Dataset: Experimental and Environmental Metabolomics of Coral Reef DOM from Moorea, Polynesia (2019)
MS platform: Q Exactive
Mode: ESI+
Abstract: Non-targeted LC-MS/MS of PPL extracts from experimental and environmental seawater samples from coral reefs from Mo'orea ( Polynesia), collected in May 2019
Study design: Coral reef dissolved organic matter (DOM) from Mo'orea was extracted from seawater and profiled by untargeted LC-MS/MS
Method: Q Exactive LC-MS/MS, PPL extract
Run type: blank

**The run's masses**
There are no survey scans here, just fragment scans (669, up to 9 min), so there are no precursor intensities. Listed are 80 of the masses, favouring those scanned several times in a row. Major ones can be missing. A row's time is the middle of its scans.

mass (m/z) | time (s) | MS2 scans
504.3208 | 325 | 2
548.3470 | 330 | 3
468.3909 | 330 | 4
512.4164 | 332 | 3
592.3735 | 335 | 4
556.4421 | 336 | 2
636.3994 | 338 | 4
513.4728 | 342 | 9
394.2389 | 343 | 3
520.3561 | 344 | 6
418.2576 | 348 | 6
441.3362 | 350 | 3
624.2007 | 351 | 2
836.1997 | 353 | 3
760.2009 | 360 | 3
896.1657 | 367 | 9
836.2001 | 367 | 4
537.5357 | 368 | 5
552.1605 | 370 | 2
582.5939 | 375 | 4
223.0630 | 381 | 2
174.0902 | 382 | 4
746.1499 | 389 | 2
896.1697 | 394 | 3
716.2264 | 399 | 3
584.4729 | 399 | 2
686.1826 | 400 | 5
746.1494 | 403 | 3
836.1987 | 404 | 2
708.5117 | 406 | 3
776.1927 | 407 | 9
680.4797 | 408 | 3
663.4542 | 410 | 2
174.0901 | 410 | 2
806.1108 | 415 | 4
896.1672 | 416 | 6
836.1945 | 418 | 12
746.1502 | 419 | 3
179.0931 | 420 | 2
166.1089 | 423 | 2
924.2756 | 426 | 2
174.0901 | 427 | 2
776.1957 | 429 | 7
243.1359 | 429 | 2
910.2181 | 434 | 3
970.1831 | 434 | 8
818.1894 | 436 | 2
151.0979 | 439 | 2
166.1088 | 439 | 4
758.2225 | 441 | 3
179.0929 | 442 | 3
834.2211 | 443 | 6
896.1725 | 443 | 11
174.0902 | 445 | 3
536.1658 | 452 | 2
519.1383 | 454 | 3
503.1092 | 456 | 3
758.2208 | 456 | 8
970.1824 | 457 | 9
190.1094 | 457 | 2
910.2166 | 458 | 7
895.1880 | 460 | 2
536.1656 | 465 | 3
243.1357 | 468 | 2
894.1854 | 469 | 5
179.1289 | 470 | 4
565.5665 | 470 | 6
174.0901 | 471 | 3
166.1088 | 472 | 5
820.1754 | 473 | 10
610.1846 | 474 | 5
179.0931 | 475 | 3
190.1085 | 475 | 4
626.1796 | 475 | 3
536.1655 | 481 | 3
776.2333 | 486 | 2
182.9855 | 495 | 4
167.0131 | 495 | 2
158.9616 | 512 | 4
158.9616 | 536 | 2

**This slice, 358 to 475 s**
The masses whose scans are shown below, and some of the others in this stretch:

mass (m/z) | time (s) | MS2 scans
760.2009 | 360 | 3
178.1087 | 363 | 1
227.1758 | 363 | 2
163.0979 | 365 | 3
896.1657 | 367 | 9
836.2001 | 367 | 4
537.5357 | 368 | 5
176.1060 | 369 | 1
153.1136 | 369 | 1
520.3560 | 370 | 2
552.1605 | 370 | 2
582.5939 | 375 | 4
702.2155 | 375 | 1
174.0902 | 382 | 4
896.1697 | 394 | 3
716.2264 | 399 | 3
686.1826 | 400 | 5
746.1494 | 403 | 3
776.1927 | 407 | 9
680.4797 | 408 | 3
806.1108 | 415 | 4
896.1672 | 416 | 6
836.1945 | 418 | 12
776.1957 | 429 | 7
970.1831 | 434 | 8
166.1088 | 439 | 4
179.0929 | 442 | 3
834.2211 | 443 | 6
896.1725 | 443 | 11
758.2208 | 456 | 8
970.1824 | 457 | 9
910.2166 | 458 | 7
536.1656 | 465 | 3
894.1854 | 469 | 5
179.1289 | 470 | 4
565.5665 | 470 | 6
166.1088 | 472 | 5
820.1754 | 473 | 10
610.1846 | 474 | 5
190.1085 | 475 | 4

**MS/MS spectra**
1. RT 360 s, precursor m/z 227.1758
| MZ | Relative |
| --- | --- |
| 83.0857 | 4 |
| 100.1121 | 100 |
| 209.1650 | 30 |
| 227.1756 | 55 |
The ion is C12H23N2O2+.
Peak formulas, by exact mass:
  227.1756 = precursor
  209.1650 = C12H21N2O+ (H2O lost)
  100.1121 = C6H14N+ (C6H9NO2 lost)

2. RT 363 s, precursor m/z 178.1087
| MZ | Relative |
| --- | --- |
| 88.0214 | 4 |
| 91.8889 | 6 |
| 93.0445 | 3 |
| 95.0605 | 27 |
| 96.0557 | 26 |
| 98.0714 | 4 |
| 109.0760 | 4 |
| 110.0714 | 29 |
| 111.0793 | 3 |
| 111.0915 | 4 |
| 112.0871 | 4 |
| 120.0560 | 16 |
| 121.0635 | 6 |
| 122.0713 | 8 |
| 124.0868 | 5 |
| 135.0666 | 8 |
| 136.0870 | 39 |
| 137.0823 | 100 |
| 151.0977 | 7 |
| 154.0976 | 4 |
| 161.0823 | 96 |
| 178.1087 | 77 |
The ion is C8H12N5+.
Peak formulas, by exact mass:
  178.1087 = precursor
  161.0823 = C8H9N4+ (NH3 lost)
  151.0977 = C7H11N4+ (HCN lost)
  137.0823 = C6H9N4+ (C2H3N lost)
  136.0870 = C7H10N3+ (CH2N2 lost)
  135.0666 = C6H7N4+ (C2H5N lost)
  124.0868 = C6H10N3+ (C2H2N2 lost)
  122.0713 = C6H8N3+ (C2H4N2 lost)
  120.0560 = C6H6N3+ (C2H6N2 lost)
  111.0915 = C6H11N2+ (C2HN3 lost)
  110.0714 = C5H8N3+ (C3H4N2 lost)
  109.0760 = C6H9N2+ (C2H3N3 lost)
  98.0714 = C4H8N3+ (C4H4N2 lost)
  96.0557 = C4H6N3+ (C4H6N2 lost)
  95.0605 = C5H7N2+ (C3H5N3 lost)

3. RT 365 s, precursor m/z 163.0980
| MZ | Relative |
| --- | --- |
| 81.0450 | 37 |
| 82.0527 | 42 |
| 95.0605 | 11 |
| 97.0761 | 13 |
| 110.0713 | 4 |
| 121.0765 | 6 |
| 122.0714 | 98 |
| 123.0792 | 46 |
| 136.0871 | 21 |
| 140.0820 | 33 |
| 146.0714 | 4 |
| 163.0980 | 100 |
The ion is C8H11N4+.
Peak formulas, by exact mass:
  163.0980 = precursor
  136.0871 = C7H10N3+ (HCN lost)
  123.0792 = C6H9N3+•
  122.0714 = C6H8N3+ (C2H3N lost)
  121.0765 = C7H9N2+ (CH2N2 lost)
  110.0713 = C5H8N3+ (C3H3N lost)
  97.0761 = C5H9N2+ (C3H2N2 lost)
  95.0605 = C5H7N2+ (C3H4N2 lost)
  81.0450 = C4H5N2+ (C4H6N2 lost)

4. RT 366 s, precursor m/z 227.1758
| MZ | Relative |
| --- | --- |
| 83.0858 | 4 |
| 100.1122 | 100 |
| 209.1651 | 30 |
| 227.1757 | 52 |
The ion is C12H23N2O2+.
Peak formulas, by exact mass:
  227.1757 = precursor
  209.1651 = C12H21N2O+ (H2O lost)
  100.1122 = C6H14N+ (C6H9NO2 lost)

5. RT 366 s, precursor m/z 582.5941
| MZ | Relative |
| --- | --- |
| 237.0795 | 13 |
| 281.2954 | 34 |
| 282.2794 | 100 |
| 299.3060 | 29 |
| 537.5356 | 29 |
[M+NH4]+ of C36H72N2O2; a weak lead is N-[2-(hexadecanoylamino)ethyl]octadecanamide, CCCCCCCCCCCCCCCCCC(=O)NCCNC(=O)CCCCCCCCCCCCCCC or something close to it.
Peak formulas, by exact mass:
  537.5356 = C34H69N2O2+ (C2H7N lost)
  299.3060 = C18H39N2O+
  282.2794 = C18H36NO+
  281.2954 = C18H37N2+

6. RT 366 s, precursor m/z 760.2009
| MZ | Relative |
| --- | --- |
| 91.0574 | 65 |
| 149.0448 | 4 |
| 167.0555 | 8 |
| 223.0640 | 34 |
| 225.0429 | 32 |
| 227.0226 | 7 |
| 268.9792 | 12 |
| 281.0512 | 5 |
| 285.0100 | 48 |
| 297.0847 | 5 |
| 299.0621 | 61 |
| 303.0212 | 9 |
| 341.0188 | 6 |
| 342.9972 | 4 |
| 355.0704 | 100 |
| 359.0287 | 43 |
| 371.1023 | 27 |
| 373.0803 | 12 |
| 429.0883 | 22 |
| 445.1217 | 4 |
Reads as siloxane background ion.

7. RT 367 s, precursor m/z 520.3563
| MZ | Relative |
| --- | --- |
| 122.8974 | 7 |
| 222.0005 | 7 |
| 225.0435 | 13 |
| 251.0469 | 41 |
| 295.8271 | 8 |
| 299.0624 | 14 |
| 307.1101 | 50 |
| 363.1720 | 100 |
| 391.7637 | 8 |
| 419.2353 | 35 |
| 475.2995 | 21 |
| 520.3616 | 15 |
Tentatively bis(2,4-ditert-butylphenyl) ethyl phosphate, CCOP(=O)(Oc1ccc(C(C)(C)C)cc1C(C)(C)C)Oc1ccc(C(C)(C)C)cc1C(C)(C)C (C30H47O4P, [M+NH4]+).
Ranked candidates for C30H47O4P [M+NH4]+:
  bis(2,4-ditert-butylphenyl) ethyl phosphate, CCOP(=O)(Oc1ccc(C(C)(C)C)cc1C(C)(C)C)Oc1ccc(C(C)(C)C)cc1C(C)(C)C 63%
  not listed 37%
Peak formulas, by exact mass:
  520.3616 = precursor
  475.2995 = C28H44O4P+ (C2H7N lost)
  419.2353 = C24H36O4P+ (C6H15N lost)
  363.1720 = C20H28O4P+ (C10H23N lost)
  307.1101 = C16H20O4P+
  251.0469 = C12H12O4P+

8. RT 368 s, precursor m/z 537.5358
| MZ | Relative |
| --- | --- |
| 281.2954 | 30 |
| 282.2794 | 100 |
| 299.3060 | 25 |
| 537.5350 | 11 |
Likely N-[2-(hexadecanoylamino)ethyl]hexadecanamide, CCCCCCCCCCCCCCCC(=O)NCCNC(=O)CCCCCCCCCCCCCCC or a close isomer (C34H68N2O2, [M+H]+).
Peak formulas, by exact mass:
  537.5350 = precursor
  299.3060 = C18H39N2O+
  282.2794 = C18H36NO+
  281.2954 = C18H37N2+

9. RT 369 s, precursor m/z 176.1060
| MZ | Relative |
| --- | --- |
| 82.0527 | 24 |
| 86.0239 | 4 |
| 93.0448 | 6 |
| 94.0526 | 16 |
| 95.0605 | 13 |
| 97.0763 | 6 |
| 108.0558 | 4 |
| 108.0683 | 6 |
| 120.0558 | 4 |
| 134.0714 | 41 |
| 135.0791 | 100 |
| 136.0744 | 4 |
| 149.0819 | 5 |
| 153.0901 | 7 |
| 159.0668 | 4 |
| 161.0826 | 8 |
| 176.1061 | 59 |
Unassigned.

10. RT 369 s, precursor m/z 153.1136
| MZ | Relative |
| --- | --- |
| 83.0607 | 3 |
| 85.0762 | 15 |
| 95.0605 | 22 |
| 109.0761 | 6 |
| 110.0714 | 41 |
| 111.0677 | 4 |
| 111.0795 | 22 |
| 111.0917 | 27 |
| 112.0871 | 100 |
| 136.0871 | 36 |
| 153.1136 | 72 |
The ion is C7H13N4+.
Peak formulas, by exact mass:
  153.1136 = precursor
  136.0871 = C7H10N3+ (NH3 lost)
  112.0871 = C5H10N3+ (C2H3N lost)
  111.0917 = C6H11N2+ (CH2N2 lost)
  110.0714 = C5H8N3+ (C2H5N lost)
  109.0761 = C6H9N2+ (CH4N2 lost)
  95.0605 = C5H7N2+ (C2H6N2 lost)
  85.0762 = C4H9N2+ (C3H4N2 lost)

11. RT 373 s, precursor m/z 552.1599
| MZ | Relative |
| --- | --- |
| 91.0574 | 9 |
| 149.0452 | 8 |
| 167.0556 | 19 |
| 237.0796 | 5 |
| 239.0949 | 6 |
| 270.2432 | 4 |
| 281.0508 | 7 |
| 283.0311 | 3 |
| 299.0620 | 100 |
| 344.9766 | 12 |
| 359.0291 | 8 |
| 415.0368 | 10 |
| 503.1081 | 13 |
Reads as siloxane background ion.

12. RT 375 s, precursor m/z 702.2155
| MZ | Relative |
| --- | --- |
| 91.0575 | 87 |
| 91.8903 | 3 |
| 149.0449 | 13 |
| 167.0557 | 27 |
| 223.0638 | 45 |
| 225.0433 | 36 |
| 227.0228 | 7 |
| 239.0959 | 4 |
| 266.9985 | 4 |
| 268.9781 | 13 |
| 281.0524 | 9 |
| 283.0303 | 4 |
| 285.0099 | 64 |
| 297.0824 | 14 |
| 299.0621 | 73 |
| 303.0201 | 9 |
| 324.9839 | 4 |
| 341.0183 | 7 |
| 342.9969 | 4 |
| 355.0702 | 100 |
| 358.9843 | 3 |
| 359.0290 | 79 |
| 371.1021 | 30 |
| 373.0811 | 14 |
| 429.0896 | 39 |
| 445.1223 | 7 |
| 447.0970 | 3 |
Reads as siloxane background ion.

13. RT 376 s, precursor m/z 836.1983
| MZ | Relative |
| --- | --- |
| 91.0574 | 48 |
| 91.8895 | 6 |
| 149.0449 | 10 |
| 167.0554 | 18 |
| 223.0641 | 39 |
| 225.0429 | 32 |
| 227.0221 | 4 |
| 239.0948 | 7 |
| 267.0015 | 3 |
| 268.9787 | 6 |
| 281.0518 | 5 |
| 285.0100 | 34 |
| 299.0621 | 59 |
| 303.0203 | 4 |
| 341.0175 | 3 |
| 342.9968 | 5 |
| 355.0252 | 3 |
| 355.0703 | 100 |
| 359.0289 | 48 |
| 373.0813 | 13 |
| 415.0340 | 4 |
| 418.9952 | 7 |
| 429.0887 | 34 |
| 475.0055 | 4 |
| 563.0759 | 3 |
Reads as siloxane background ion.

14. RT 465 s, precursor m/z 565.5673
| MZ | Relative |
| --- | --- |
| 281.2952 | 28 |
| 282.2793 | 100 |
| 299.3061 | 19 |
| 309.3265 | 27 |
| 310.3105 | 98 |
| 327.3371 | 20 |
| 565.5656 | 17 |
Likely N-[2-(hexadecanoylamino)ethyl]octadecanamide, CCCCCCCCCCCCCCCCCC(=O)NCCNC(=O)CCCCCCCCCCCCCCC or a close isomer (C36H72N2O2, [M+H]+). Class: Fatty Acyls.
Peak formulas, by exact mass:
  565.5656 = precursor
  327.3371 = C20H43N2O+
  310.3105 = C20H40NO+
  309.3265 = C20H41N2+
  299.3061 = C18H39N2O+
  282.2793 = C18H36NO+
  281.2952 = C18H37N2+

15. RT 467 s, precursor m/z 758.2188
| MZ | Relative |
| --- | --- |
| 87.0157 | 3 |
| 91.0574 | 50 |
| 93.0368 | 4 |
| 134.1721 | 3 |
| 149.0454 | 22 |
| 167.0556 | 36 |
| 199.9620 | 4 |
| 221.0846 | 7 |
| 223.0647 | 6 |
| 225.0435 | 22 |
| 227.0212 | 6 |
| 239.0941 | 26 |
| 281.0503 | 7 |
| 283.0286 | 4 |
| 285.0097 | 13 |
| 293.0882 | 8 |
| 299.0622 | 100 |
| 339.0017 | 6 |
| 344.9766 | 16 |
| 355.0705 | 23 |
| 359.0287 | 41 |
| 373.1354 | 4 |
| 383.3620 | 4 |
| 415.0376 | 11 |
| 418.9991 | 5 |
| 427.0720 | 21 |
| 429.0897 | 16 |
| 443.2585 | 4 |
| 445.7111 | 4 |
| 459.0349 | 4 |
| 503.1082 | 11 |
Reads as siloxane background ion.

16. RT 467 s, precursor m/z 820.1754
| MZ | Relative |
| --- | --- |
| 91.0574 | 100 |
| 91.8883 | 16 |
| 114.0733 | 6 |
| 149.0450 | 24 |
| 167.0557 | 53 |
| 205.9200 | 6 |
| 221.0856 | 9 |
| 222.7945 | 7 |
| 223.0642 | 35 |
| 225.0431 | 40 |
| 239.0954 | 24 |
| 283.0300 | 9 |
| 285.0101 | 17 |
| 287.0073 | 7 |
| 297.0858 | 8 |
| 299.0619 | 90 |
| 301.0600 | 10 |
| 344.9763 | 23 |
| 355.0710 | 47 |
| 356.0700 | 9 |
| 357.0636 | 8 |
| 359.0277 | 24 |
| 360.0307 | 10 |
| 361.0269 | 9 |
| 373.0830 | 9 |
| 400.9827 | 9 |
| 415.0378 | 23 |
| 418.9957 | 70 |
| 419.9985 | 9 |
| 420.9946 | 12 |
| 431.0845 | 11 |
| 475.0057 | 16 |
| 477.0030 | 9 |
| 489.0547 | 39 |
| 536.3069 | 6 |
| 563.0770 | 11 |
Reads as siloxane background ion.

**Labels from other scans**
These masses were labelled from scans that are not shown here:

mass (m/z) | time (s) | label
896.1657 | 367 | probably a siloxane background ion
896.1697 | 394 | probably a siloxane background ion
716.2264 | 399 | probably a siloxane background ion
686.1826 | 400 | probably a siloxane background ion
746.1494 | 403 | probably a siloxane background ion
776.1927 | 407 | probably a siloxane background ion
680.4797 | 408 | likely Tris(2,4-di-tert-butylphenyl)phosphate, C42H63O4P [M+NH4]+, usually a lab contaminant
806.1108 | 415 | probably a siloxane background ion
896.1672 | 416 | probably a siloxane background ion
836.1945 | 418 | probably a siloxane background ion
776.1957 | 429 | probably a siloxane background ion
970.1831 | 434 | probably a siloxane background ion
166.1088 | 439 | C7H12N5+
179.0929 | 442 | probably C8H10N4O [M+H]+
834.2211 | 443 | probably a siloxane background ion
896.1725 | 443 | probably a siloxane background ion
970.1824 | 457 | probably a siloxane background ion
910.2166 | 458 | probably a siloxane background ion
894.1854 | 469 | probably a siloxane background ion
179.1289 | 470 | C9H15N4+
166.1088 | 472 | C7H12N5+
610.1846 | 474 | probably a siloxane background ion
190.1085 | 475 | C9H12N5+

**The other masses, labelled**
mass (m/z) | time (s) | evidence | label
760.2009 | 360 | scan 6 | probably a siloxane background ion
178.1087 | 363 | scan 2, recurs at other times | C8H12N5+ (perhaps background, or a peak's tail)
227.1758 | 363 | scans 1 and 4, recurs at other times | C12H23N2O2+ (perhaps background, or a peak's tail)
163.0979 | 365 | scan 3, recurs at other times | C8H11N4+ (perhaps background, or a peak's tail)
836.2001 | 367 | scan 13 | probably a siloxane background ion
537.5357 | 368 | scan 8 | likely N-[2-(hexadecanoylamino)ethyl]hexadecanamide or an isomer, C34H68N2O2 [M+H]+, usually a lab contaminant
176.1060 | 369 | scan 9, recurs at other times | unknown (perhaps background, or a peak's tail)
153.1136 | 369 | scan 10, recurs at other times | C7H13N4+ (perhaps background, or a peak's tail)
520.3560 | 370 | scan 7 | tentatively bis(2,4-ditert-butylphenyl) ethyl phosphate, C30H47O4P [M+NH4]+, usually a lab contaminant
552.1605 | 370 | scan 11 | probably a siloxane background ion
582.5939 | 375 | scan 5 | tentatively N-[2-(hexadecanoylamino)ethyl]octadecanamide or an isomer, C36H72N2O2 [M+NH4]+, usually a lab contaminant
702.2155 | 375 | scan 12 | probably a siloxane background ion
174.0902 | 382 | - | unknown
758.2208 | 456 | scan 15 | probably a siloxane background ion
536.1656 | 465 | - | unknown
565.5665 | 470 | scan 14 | likely N-[2-(hexadecanoylamino)ethyl]octadecanamide or an isomer, C36H72N2O2 [M+H]+, usually a lab contaminant
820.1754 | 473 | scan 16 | probably a siloxane background ion